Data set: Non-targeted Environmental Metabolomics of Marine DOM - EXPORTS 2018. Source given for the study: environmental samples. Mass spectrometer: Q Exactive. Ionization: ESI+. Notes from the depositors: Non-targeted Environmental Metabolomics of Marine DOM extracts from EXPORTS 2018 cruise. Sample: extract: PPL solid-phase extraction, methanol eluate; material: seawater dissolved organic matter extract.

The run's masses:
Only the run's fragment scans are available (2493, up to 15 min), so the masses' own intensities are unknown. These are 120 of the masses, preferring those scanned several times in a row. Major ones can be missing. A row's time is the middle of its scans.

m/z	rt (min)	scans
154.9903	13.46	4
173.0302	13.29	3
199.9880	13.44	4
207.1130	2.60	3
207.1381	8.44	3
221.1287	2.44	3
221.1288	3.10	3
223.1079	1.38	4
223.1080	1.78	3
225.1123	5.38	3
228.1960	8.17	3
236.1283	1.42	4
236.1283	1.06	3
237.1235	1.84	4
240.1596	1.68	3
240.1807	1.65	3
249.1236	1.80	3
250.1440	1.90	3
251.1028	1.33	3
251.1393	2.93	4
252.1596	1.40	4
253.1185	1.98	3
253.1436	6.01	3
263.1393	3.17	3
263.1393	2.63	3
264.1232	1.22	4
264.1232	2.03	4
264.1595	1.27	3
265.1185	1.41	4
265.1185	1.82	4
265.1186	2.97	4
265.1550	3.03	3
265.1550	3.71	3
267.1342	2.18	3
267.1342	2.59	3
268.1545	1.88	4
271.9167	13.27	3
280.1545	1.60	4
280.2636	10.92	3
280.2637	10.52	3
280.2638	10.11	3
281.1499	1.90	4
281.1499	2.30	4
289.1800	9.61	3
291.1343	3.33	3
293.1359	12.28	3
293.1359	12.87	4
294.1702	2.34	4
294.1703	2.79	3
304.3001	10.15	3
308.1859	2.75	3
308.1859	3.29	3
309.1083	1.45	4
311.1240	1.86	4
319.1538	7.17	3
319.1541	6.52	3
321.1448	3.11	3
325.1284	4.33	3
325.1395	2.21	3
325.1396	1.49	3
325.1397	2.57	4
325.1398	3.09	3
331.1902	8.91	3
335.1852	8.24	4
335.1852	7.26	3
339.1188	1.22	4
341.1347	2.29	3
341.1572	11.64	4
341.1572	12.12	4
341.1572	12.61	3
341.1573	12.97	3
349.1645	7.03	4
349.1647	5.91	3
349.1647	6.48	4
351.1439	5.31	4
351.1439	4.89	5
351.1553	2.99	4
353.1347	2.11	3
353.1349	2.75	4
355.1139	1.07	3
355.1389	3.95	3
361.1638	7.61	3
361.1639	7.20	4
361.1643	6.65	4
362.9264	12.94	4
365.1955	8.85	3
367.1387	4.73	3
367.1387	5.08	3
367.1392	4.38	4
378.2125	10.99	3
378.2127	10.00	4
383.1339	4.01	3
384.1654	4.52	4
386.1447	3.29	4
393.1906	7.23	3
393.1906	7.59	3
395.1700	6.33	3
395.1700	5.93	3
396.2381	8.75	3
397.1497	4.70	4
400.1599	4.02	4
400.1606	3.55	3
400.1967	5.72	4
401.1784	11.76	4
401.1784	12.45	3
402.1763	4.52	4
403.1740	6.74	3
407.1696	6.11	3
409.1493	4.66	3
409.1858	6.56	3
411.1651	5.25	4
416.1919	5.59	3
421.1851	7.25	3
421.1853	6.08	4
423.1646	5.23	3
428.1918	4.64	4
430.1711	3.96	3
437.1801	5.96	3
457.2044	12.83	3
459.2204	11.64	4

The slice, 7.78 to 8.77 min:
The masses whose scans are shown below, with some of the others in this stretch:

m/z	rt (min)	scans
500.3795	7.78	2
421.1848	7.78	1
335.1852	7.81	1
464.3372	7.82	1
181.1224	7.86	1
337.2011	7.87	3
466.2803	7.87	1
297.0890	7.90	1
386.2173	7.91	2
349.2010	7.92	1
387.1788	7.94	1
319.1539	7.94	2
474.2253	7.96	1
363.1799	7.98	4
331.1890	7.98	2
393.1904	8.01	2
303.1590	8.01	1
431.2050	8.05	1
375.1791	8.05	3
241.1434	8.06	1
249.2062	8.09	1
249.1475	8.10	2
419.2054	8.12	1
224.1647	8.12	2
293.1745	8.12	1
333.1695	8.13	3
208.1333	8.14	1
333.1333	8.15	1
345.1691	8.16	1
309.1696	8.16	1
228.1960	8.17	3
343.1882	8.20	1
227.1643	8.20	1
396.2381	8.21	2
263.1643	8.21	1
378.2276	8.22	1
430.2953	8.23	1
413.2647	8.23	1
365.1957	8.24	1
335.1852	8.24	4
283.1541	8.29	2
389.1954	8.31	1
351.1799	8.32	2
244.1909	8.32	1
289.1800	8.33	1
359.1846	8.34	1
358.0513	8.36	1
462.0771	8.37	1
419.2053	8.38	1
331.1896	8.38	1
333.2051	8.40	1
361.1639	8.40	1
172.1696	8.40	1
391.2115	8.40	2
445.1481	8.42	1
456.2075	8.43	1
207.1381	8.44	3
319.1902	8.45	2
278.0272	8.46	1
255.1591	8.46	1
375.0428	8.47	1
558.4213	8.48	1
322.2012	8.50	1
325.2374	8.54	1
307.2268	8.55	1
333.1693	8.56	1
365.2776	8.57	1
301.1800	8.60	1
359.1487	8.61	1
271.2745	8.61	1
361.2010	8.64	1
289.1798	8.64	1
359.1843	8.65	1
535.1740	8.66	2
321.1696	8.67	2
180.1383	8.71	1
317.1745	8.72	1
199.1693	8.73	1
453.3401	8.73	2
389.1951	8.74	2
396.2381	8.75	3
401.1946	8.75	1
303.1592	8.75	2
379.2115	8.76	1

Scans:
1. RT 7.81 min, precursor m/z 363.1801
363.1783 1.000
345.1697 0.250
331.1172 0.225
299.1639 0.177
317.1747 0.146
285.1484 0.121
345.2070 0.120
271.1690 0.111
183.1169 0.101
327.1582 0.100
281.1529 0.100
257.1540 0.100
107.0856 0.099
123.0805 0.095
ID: Likely formula C20H26O6 ([M+H]+, ion C20H27O6+). (p = 0.83).
Peaks: 107.0856 = C8H11+; 183.1169 = C14H15+; 257.1540 = C17H21O2+; 271.1690 = C18H23O2+ (C2H4O4 lost); 281.1529 = C19H21O2+; 285.1484 = C18H21O3+ (C2H6O3 lost); 299.1639 = C19H23O3+ (CH2O2 + H2O lost); 317.1747 = C19H25O4+ (CH2O2 lost); 327.1582 = C20H23O4+ (2 H2O lost); 345.1697 = C20H25O5+ (H2O lost); 363.1783 = C20H27O6+ precursor

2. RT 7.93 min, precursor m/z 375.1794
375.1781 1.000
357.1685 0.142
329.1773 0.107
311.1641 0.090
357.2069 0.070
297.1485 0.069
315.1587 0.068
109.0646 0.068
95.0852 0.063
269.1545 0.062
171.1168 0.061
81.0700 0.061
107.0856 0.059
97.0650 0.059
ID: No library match. Formula: undetermined. Precursor loses H2O to 357.1685, C2H4O2 to 315.1587, CH2O2 + H2O to 311.1641. Small ions: 171.1168 C13H15+, 109.0646 C7H9O+, 107.0856 C8H11+, 97.0650 C6H9O+, 95.0852 C7H11+, 81.0700 C6H9+.

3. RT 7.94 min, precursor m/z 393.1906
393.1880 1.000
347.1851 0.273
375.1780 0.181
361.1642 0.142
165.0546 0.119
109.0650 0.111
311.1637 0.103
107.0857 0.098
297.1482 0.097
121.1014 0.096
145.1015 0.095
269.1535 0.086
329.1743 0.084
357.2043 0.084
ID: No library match. Formula: undetermined. Precursor loses CH4O to 361.1642, CH2O2 to 347.1851, CH2O2 + H2O to 329.1743. Small ions: 145.1015 C11H13+, 121.1014 C9H13+, 109.0650 C7H9O+, 107.0857 C8H11+.

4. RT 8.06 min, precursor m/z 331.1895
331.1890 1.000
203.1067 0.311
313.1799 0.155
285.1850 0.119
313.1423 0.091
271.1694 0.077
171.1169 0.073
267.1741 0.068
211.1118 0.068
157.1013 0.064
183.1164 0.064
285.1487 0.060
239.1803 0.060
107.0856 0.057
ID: Best ion formula, uncertain: C20H27O4+. This scan alone may not settle the call. (p = 0.82).
Peaks: 107.0856 = C8H11+; 157.1013 = C12H13+; 171.1169 = C13H15+; 183.1164 = C14H15+; 203.1067 = C13H15O2+; 211.1118 = C15H15O+; 239.1803 = C18H23+ (C2H4O4 lost); 267.1741 = C19H23O+ (CH2O2 + H2O lost); 271.1694 = C18H23O2+ (C2H4O2 lost); 285.1487 = C18H21O3+ (C2H6O lost); 285.1850 = C19H25O2+ (CH2O2 lost); 313.1799 = C20H25O3+ (H2O lost); 331.1890 = C20H27O4+ precursor

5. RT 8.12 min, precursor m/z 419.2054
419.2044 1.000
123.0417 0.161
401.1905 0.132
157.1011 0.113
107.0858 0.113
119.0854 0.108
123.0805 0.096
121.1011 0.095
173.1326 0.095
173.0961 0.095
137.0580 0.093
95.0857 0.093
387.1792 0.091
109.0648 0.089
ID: Best ion formula, uncertain: C23H31O7+. This scan alone may not settle the call. (p = 0.63).
Peaks: 95.0857 = C7H11+; 107.0858 = C8H11+; 109.0648 = C7H9O+; 119.0854 = C9H11+; 121.1011 = C9H13+; 157.1011 = C12H13+; 173.0961 = C12H13O+; 173.1326 = C13H17+; 387.1792 = C22H27O6+ (CH4O lost); 419.2044 = C23H31O7+ precursor

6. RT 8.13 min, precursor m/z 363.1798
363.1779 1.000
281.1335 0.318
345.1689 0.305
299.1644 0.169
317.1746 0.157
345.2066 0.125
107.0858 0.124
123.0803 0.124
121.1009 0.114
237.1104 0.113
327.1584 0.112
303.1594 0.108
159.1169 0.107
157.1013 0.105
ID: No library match. Formula: undetermined. Precursor loses H2O to 345.1689, 2 H2O to 327.1584, CH2O2 to 317.1746, CH2O2 + H2O to 299.1644. Small ions: 159.1169 C12H15+, 157.1013 C12H13+, 121.1009 C9H13+, 107.0858 C8H11+.

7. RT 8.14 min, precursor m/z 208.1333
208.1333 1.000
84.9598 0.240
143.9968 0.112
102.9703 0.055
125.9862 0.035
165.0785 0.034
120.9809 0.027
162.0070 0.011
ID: Best ion formula, uncertain: C12H18NO2+.

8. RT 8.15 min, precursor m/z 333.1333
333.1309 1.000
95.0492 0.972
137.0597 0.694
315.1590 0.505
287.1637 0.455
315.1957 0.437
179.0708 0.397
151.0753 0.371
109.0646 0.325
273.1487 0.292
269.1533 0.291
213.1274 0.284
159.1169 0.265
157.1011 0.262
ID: Best ion formula, uncertain: C18H21O6+. (p = 0.84).
Peaks: 95.0492 = C6H7O+; 109.0646 = C7H9O+; 137.0597 = C8H9O2+; 151.0753 = C9H11O2+; 157.1011 = C12H13+; 159.1169 = C12H15+; 179.0708 = C10H11O3+; 213.1274 = C15H17O+; 333.1309 = C18H21O6+ precursor

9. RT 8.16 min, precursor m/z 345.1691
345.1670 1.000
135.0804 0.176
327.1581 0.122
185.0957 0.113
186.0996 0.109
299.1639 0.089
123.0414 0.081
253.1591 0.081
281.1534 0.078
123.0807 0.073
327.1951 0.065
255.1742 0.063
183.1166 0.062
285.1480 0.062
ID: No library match. Formula: undetermined. Precursor loses H2O to 327.1581, CH2O2 to 299.1639, CH2O2 + H2O to 281.1534, C6H10O5 to 183.1166. Small ions: 135.0804 C9H11O+.

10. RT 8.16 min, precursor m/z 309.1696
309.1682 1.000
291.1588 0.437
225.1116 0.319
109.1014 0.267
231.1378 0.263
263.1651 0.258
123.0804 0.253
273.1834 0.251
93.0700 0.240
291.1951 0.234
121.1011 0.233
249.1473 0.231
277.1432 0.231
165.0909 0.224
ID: Ion formula C17H25O5+; adduct and structure open. (p = 0.97).
Peaks: 93.0700 = C7H9+; 109.1014 = C8H13+; 121.1011 = C9H13+; 165.0909 = C10H13O2+; 225.1116 = C12H17O4+ (C5H8O lost); 231.1378 = C15H19O2+ (C2H6O3 lost); 263.1651 = C16H23O3+ (CH2O2 lost); 277.1432 = C16H21O4+ (CH4O lost); 291.1588 = C17H23O4+ (H2O lost); 309.1682 = C17H25O5+ precursor

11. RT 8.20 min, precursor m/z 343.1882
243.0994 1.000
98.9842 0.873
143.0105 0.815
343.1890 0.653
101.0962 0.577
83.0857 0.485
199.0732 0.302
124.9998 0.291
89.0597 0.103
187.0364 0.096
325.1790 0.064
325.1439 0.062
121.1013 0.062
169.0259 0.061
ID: Tentatively bis(2-butoxyethyl) 2-hydroxyethyl phosphate, CCCCOCCOP(=O)(OCCO)OCCOCCCC (C14H31O7P, [M+H]+). (p = 0.62). Class: Organic phosphoric acids and derivatives.
Chance of each structure for C14H31O7P [M+H]+: bis(2-butoxyethyl) 2-hydroxyethyl phosphate, CCCCOCCOP(=O)(OCCO)OCCOCCCC: 62%; CCCCOCCOCCOP(=O)(O)OCCOCCCC (in silico): 5%; not listed: 33%
Peaks: 83.0857 = C6H11+; 89.0597 = C4H9O2+; 98.9842 = H4O4P+; 101.0962 = C6H13O+; 121.1013 = C9H13+; 124.9998 = C2H6O4P+; 143.0105 = C2H8O5P+; 169.0259 = C4H10O5P+; 187.0364 = C4H12O6P+; 199.0732 = C6H16O5P+; 243.0994 = C8H20O6P+; 343.1890 = C14H32O7P+ precursor

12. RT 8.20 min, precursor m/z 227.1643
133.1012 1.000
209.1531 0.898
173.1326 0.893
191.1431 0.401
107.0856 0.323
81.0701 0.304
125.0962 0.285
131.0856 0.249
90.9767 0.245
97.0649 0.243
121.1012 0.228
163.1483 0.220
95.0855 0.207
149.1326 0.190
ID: Ion formula C13H23O3+; adduct and structure open. (p = 1.00).
Peaks: 81.0701 = C6H9+; 95.0855 = C7H11+; 97.0649 = C6H9O+; 107.0856 = C8H11+; 121.1012 = C9H13+; 125.0962 = C8H13O+; 131.0856 = C10H11+; 133.1012 = C10H13+; 149.1326 = C11H17+ (C2H6O3 lost); 163.1483 = C12H19+ (CH2O2 + H2O lost); 173.1326 = C13H17+ (3 H2O lost); 191.1431 = C13H19O+ (2 H2O lost); 209.1531 = C13H21O2+ (H2O lost)

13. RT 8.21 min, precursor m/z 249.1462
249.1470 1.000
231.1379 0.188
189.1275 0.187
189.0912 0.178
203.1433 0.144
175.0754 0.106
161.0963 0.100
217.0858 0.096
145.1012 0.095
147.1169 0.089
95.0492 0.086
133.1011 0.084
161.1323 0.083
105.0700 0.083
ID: Likely formula C13H22O3 ([M+Na]+, ion C13H22NaO3+). This ion alone may not settle the call. (p = 0.82).
Peaks: 95.0492 = C6H7O+; 105.0700 = C8H9+; 133.1011 = C10H13+; 145.1012 = C11H13+; 147.1169 = C11H15+; 161.0963 = C11H13O+; 161.1323 = C12H17+; 189.1275 = C13H17O+; 249.1470 = C13H22NaO3+ precursor

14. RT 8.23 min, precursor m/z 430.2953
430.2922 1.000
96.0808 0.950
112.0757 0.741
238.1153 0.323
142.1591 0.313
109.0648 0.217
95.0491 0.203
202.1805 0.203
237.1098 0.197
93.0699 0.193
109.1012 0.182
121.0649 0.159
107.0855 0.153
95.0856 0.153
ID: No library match. Formula: undetermined. Small ions: 142.1591 C9H20N+, 121.0649 C8H9O+, 112.0757 C6H10NO+, 109.1012 C8H13+, 109.0648 C7H9O+, 107.0855 C8H11+, 96.0808 C6H10N+, 95.0856 C7H11+, 95.0491 C6H7O+, 93.0699 C7H9+.

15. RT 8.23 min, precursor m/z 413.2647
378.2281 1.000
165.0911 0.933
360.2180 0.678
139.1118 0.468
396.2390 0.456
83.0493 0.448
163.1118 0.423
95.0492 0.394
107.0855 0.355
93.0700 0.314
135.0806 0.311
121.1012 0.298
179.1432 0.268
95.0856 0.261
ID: Ion formula C21H37N2O6+; adduct and structure open. (p = 0.97).
Peaks: 83.0493 = C5H7O+; 93.0700 = C7H9+; 95.0492 = C6H7O+; 95.0856 = C7H11+; 107.0855 = C8H11+; 121.1012 = C9H13+; 135.0806 = C9H11O+; 139.1118 = C9H15O+; 163.1118 = C11H15O+; 165.0911 = C10H13O2+; 179.1432 = C12H19O+; 360.2180 = C21H30NO4+ (2 H2O + NH3 lost); 378.2281 = C21H32NO5+ (H2O + NH3 lost); 396.2390 = C21H34NO6+ (NH3 lost)

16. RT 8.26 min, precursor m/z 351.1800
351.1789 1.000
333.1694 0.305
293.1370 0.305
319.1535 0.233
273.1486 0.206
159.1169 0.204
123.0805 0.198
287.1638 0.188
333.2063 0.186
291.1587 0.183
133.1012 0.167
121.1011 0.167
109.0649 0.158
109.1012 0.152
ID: Best ion formula, uncertain: C19H27O6+. This scan alone may not settle the call. (p = 0.88).
Peaks: 109.0649 = C7H9O+; 109.1012 = C8H13+; 121.1011 = C9H13+; 133.1012 = C10H13+; 159.1169 = C12H15+; 273.1486 = C17H21O3+ (C2H6O3 lost); 287.1638 = C18H23O3+ (CH2O2 + H2O lost); 291.1587 = C17H23O4+ (C2H4O2 lost); 319.1535 = C18H23O5+ (CH4O lost); 333.1694 = C19H25O5+ (H2O lost); 351.1789 = C19H27O6+ precursor

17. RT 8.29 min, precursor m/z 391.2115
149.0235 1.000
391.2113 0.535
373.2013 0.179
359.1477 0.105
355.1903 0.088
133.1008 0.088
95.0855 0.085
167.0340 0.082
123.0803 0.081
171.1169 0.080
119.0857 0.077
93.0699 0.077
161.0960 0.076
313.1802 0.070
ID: Ion formula C22H31O6+; adduct and structure open. (p = 1.00).
Peaks: 93.0699 = C7H9+; 95.0855 = C7H11+; 119.0857 = C9H11+; 133.1008 = C10H13+; 149.0235 = C8H5O3+; 161.0960 = C11H13O+; 167.0340 = C8H7O4+; 171.1169 = C13H15+; 313.1802 = C20H25O3+ (C2H6O3 lost); 355.1903 = C22H27O4+ (2 H2O lost); 373.2013 = C22H29O5+ (H2O lost); 391.2113 = C22H31O6+ precursor

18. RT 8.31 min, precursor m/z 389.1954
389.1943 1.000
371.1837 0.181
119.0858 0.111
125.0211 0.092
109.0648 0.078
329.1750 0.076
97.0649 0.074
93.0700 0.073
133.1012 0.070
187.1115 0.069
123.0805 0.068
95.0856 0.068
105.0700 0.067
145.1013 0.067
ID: Ion formula C22H29O6+; adduct and structure open. (p = 1.00).
Peaks: 93.0700 = C7H9+; 95.0856 = C7H11+; 97.0649 = C6H9O+; 105.0700 = C8H9+; 109.0648 = C7H9O+; 119.0858 = C9H11+; 133.1012 = C10H13+; 145.1013 = C11H13+; 187.1115 = C13H15O+; 329.1750 = C20H25O4+ (C2H4O2 lost); 389.1943 = C22H29O6+ precursor

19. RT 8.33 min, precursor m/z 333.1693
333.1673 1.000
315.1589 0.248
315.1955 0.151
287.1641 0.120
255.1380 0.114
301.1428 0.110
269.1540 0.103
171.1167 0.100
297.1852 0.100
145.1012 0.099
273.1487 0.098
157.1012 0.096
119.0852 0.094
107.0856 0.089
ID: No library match. Formula: undetermined. Precursor loses H2O to 315.1589, CH4O to 301.1428, CH2O2 to 287.1641, CH2O2 + H2O to 269.1540. Small ions: 171.1167 C13H15+, 157.1012 C12H13+, 145.1012 C11H13+, 119.0852 C9H11+, 107.0856 C8H11+.

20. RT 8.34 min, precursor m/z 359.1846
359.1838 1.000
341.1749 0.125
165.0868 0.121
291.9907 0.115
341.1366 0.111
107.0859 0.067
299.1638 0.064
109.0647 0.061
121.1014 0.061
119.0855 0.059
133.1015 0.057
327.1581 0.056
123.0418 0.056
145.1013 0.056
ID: Best ion formula, uncertain: C21H27O5+. (p = 0.80).
Peaks: 107.0859 = C8H11+; 109.0647 = C7H9O+; 119.0855 = C9H11+; 121.1014 = C9H13+; 133.1015 = C10H13+; 145.1013 = C11H13+; 299.1638 = C19H23O3+ (C2H4O2 lost); 341.1749 = C21H25O4+ (H2O lost); 359.1838 = C21H27O5+ precursor

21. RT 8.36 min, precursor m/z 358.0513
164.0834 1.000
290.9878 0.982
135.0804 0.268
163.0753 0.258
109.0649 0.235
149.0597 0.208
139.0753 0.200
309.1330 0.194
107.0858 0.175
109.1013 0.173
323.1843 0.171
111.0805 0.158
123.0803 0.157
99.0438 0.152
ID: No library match. Ranked ion formulas (unconfirmed): C14H17NO6PS+ 0.19. Small ions: 135.0804 C9H11O+, 111.0805 C7H11O+, 109.1013 C8H13+, 109.0649 C7H9O+, 107.0858 C8H11+, 99.0438 C5H7O2+.

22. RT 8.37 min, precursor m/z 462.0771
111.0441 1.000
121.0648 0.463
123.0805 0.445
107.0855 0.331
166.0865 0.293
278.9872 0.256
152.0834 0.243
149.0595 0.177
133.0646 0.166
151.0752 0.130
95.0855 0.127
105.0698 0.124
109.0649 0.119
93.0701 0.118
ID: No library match. Ranked ion formulas (unconfirmed): C25H18Cl2N3O2+ 0.12. Small ions: 166.0865 C9H12NO2+, 121.0648 C8H9O+, 111.0441 C6H7O2+, 109.0649 C7H9O+, 107.0855 C8H11+, 105.0698 C8H9+, 95.0855 C7H11+, 93.0701 C7H9+.

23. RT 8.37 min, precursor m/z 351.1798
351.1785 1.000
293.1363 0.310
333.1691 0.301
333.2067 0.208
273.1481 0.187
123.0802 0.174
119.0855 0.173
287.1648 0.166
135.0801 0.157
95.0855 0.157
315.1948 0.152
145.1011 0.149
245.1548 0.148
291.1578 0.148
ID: Likely formula C19H26O6 ([M+H]+, ion C19H27O6+). (p = 0.93).
Peaks: 95.0855 = C7H11+; 119.0855 = C9H11+; 135.0801 = C9H11O+; 145.1011 = C11H13+; 273.1481 = C17H21O3+ (C2H6O3 lost); 287.1648 = C18H23O3+ (CH2O2 + H2O lost); 333.1691 = C19H25O5+ (H2O lost); 351.1785 = C19H27O6+ precursor

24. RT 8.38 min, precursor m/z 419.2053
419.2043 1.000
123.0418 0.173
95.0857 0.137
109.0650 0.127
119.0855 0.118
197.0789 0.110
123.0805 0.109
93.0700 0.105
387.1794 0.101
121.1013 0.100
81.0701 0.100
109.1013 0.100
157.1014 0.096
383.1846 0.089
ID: Best ion formula, uncertain: C23H31O7+. This scan alone may not settle the call. (p = 0.78).
Peaks: 81.0701 = C6H9+; 93.0700 = C7H9+; 95.0857 = C7H11+; 109.0650 = C7H9O+; 109.1013 = C8H13+; 119.0855 = C9H11+; 121.1013 = C9H13+; 157.1014 = C12H13+; 383.1846 = C23H27O5+ (2 H2O lost); 387.1794 = C22H27O6+ (CH4O lost); 419.2043 = C23H31O7+ precursor

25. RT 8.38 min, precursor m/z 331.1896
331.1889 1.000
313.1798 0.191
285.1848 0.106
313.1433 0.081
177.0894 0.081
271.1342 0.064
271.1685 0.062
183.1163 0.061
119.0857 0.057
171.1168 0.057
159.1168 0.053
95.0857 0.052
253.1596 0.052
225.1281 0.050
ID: Best ion formula, uncertain: C20H27O4+. (p = 0.80).
Peaks: 95.0857 = C7H11+; 119.0857 = C9H11+; 159.1168 = C12H15+; 171.1168 = C13H15+; 183.1163 = C14H15+; 225.1281 = C16H17O+; 253.1596 = C18H21O+ (C2H6O3 lost); 271.1685 = C18H23O2+ (C2H4O2 lost); 285.1848 = C19H25O2+ (CH2O2 lost); 313.1798 = C20H25O3+ (H2O lost); 331.1889 = C20H27O4+ precursor

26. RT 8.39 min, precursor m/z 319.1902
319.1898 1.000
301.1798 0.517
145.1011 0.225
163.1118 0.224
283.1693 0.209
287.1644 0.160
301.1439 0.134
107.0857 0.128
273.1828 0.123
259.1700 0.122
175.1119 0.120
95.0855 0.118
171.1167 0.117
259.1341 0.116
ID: Ion formula C19H27O4+; adduct and structure open. (p = 1.00).
Peaks: 95.0855 = C7H11+; 107.0857 = C8H11+; 145.1011 = C11H13+; 163.1118 = C11H15O+; 171.1167 = C13H15+; 175.1119 = C12H15O+; 259.1700 = C17H23O2+ (C2H4O2 lost); 283.1693 = C19H23O2+ (2 H2O lost); 287.1644 = C18H23O3+ (CH4O lost); 301.1798 = C19H25O3+ (H2O lost); 319.1898 = C19H27O4+ precursor

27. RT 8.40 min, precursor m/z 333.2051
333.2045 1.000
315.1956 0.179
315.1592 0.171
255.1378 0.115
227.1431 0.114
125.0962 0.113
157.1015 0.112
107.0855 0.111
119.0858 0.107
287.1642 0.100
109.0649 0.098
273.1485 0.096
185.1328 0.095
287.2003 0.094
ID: Ion formula C20H29O4+; adduct and structure open. (p = 1.00).
Peaks: 107.0855 = C8H11+; 109.0649 = C7H9O+; 119.0858 = C9H11+; 125.0962 = C8H13O+; 157.1015 = C12H13+; 185.1328 = C14H17+; 227.1431 = C16H19O+; 255.1378 = C17H19O2+; 273.1485 = C17H21O3+ (C3H8O lost); 287.1642 = C18H23O3+ (C2H6O lost); 287.2003 = C19H27O2+ (CH2O2 lost); 315.1956 = C20H27O3+ (H2O lost); 333.2045 = C20H29O4+ precursor

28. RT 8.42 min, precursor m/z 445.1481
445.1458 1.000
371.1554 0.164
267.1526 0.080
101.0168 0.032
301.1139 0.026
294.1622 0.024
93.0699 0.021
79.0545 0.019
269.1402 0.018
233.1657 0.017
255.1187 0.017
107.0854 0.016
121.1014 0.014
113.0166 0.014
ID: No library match. Formula: undetermined. Small ions: 121.1014 C9H13+, 107.0854 C8H11+, 93.0699 C7H9+, 79.0545 C6H7+.

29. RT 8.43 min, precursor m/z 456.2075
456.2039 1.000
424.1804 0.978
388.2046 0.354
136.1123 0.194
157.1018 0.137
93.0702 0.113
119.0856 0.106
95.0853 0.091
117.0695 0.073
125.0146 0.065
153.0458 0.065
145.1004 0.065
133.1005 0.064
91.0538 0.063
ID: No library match. Formula: undetermined. Precursor loses CH4O to 424.1804. Small ions: 157.1018 C12H13+, 136.1123 C9H14N+, 119.0856 C9H11+, 117.0695 C9H9+, 95.0853 C7H11+, 93.0702 C7H9+, 91.0538 C7H7+.

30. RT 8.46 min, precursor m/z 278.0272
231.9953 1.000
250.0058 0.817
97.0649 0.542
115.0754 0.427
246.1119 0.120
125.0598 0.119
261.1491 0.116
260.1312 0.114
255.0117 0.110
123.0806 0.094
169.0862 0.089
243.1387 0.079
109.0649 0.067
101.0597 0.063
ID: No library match. Formula: undetermined.

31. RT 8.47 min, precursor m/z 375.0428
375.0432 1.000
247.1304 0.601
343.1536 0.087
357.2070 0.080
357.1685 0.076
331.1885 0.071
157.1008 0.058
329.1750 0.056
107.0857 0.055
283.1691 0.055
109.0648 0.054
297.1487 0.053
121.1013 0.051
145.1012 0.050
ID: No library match. Formula: undetermined. Small ions: 157.1008 C12H13+, 145.1012 C11H13+, 121.1013 C9H13+, 109.0648 C7H9O+, 107.0857 C8H11+.

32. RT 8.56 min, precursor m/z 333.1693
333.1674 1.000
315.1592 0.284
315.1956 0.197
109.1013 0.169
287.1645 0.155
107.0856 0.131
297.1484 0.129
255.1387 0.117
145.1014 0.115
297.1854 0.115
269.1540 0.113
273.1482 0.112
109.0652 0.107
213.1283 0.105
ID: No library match. Formula: undetermined. Precursor loses H2O to 315.1592, 2 H2O to 297.1484, CH2O2 to 287.1645, CH2O2 + H2O to 269.1540. Small ions: 145.1014 C11H13+, 109.1013 C8H13+, 109.0652 C7H9O+, 107.0856 C8H11+.

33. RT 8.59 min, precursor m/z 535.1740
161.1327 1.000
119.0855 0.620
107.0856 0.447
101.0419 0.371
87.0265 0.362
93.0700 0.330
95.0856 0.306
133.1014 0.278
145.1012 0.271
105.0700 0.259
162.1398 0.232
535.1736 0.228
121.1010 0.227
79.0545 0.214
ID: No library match. Ranked ion formulas (unconfirmed): C25H31N2O9S+ 0.12. Small ions: 161.1327 C12H17+, 145.1012 C11H13+, 133.1014 C10H13+, 121.1010 C9H13+, 119.0855 C9H11+, 107.0856 C8H11+, 105.0700 C8H9+, 95.0856 C7H11+, 93.0700 C7H9+, 79.0545 C6H7+.

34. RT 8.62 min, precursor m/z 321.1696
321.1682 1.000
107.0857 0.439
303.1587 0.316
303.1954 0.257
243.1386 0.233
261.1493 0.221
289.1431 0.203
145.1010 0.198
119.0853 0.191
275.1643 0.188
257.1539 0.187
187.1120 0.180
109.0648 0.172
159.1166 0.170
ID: Likely formula C18H24O5 ([M+H]+, ion C18H25O5+). (p = 0.86).
Peaks: 107.0857 = C8H11+; 109.0648 = C7H9O+; 119.0853 = C9H11+; 145.1010 = C11H13+; 159.1166 = C12H15+; 187.1120 = C13H15O+; 243.1386 = C16H19O2+ (C2H6O3 lost); 257.1539 = C17H21O2+ (CH2O2 + H2O lost); 261.1493 = C16H21O3+ (C2H4O2 lost); 275.1643 = C17H23O3+ (CH2O2 lost); 289.1431 = C17H21O4+ (CH4O lost); 303.1587 = C18H23O4+ (H2O lost); 321.1682 = C18H25O5+ precursor

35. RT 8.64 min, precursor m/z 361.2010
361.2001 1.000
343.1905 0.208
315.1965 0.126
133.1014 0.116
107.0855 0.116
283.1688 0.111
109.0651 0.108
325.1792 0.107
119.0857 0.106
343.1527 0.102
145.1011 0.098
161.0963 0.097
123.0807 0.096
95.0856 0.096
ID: Ion formula C21H29O5+; adduct and structure open. (p = 1.00).
Peaks: 95.0856 = C7H11+; 107.0855 = C8H11+; 109.0651 = C7H9O+; 119.0857 = C9H11+; 133.1014 = C10H13+; 145.1011 = C11H13+; 161.0963 = C11H13O+; 283.1688 = C19H23O2+ (C2H6O3 lost); 315.1965 = C20H27O3+ (CH2O2 lost); 325.1792 = C21H25O3+ (2 H2O lost); 343.1905 = C21H27O4+ (H2O lost); 361.2001 = C21H29O5+ precursor

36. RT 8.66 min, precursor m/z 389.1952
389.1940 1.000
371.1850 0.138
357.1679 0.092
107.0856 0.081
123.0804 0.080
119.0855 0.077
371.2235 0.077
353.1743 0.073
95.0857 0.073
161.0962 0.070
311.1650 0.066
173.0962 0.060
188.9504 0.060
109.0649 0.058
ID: Best ion formula, uncertain: C22H29O6+. (p = 0.57).
Peaks: 95.0857 = C7H11+; 107.0856 = C8H11+; 109.0649 = C7H9O+; 119.0855 = C9H11+; 161.0962 = C11H13O+; 173.0962 = C12H13O+; 311.1650 = C20H23O3+ (C2H6O3 lost); 353.1743 = C22H25O4+ (2 H2O lost); 371.1850 = C22H27O5+ (H2O lost); 389.1940 = C22H29O6+ precursor

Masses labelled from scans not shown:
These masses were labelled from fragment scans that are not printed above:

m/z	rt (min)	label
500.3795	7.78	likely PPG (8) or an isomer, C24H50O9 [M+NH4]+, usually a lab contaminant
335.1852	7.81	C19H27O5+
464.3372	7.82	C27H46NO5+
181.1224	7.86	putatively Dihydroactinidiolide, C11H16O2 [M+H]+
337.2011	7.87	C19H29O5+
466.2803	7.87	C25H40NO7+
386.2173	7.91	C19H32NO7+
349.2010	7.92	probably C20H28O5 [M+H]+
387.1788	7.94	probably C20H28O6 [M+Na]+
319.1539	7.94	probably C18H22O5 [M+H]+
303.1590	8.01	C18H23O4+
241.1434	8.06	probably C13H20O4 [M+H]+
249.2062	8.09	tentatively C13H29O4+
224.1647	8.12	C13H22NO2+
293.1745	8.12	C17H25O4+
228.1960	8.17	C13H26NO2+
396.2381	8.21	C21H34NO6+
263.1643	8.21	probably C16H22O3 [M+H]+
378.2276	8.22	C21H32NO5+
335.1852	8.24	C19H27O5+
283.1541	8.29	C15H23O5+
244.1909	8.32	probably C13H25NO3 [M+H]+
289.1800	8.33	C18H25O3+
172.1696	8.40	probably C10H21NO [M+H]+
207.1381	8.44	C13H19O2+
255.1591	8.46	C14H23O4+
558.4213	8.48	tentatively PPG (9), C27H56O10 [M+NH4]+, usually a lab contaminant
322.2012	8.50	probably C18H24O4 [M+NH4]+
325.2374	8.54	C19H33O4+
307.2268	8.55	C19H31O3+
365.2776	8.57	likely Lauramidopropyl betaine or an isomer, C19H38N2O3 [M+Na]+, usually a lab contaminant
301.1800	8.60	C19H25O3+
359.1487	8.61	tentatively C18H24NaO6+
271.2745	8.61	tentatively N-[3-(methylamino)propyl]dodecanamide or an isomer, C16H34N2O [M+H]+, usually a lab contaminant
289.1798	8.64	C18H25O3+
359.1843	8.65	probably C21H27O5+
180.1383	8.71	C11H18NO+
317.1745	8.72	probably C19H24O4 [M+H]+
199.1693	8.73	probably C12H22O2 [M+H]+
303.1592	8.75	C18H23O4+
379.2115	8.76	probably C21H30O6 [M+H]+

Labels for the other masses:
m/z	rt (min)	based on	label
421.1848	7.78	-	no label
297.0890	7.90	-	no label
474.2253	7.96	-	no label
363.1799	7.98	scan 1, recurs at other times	probably C20H26O6 [M+H]+ (perhaps background, or a peak's tail)
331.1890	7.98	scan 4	tentatively C20H27O4+
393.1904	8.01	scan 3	no label
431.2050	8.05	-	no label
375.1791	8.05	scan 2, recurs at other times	no label (perhaps background, or a peak's tail)
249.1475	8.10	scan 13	probably C13H22O3 [M+Na]+
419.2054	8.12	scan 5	tentatively C23H31O7+
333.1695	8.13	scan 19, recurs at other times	no label (perhaps background, or a peak's tail)
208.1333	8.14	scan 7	tentatively C12H18NO2+
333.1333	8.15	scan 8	tentatively C18H21O6+
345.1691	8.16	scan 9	no label
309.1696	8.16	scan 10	C17H25O5+
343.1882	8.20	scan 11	tentatively bis(2-butoxyethyl) 2-hydroxyethyl phosphate, C14H31O7P [M+H]+, usually a lab contaminant
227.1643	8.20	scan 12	C13H23O3+
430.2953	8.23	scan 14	no label
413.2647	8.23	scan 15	C21H37N2O6+
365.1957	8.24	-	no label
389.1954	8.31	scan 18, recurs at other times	C22H29O6+ (perhaps background, or a peak's tail)
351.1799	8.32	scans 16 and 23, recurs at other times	probably C19H26O6 [M+H]+ (perhaps background, or a peak's tail)
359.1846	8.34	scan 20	tentatively C21H27O5+
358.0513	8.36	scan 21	no label
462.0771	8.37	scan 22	no label
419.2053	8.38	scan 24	tentatively C23H31O7+
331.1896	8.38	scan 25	tentatively C20H27O4+
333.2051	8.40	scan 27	C20H29O4+
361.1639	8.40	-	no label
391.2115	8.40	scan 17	C22H31O6+
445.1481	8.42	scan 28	no label
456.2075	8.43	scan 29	no label
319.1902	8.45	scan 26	C19H27O4+
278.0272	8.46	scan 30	no label
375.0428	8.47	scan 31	no label
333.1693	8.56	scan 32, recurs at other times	no label (perhaps background, or a peak's tail)
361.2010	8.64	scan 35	C21H29O5+
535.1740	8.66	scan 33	no label
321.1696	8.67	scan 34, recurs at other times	probably C18H24O5 [M+H]+ (perhaps background, or a peak's tail)
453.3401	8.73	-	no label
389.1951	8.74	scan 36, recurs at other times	tentatively C22H29O6+ (perhaps background, or a peak's tail)
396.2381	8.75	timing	probably [M+NH4]+ of the molecule that gives 379.2115 (C21H30O6)
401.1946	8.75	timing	probably [M+Na]+ of the molecule that gives 379.2115 (C21H30O6)

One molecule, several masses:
- At 8.76 min, 3 masses probably come from one molecule, C21H30O6: 379.2115 [M+H]+, 401.1946 [M+Na]+ and 396.2381 [M+NH4]+.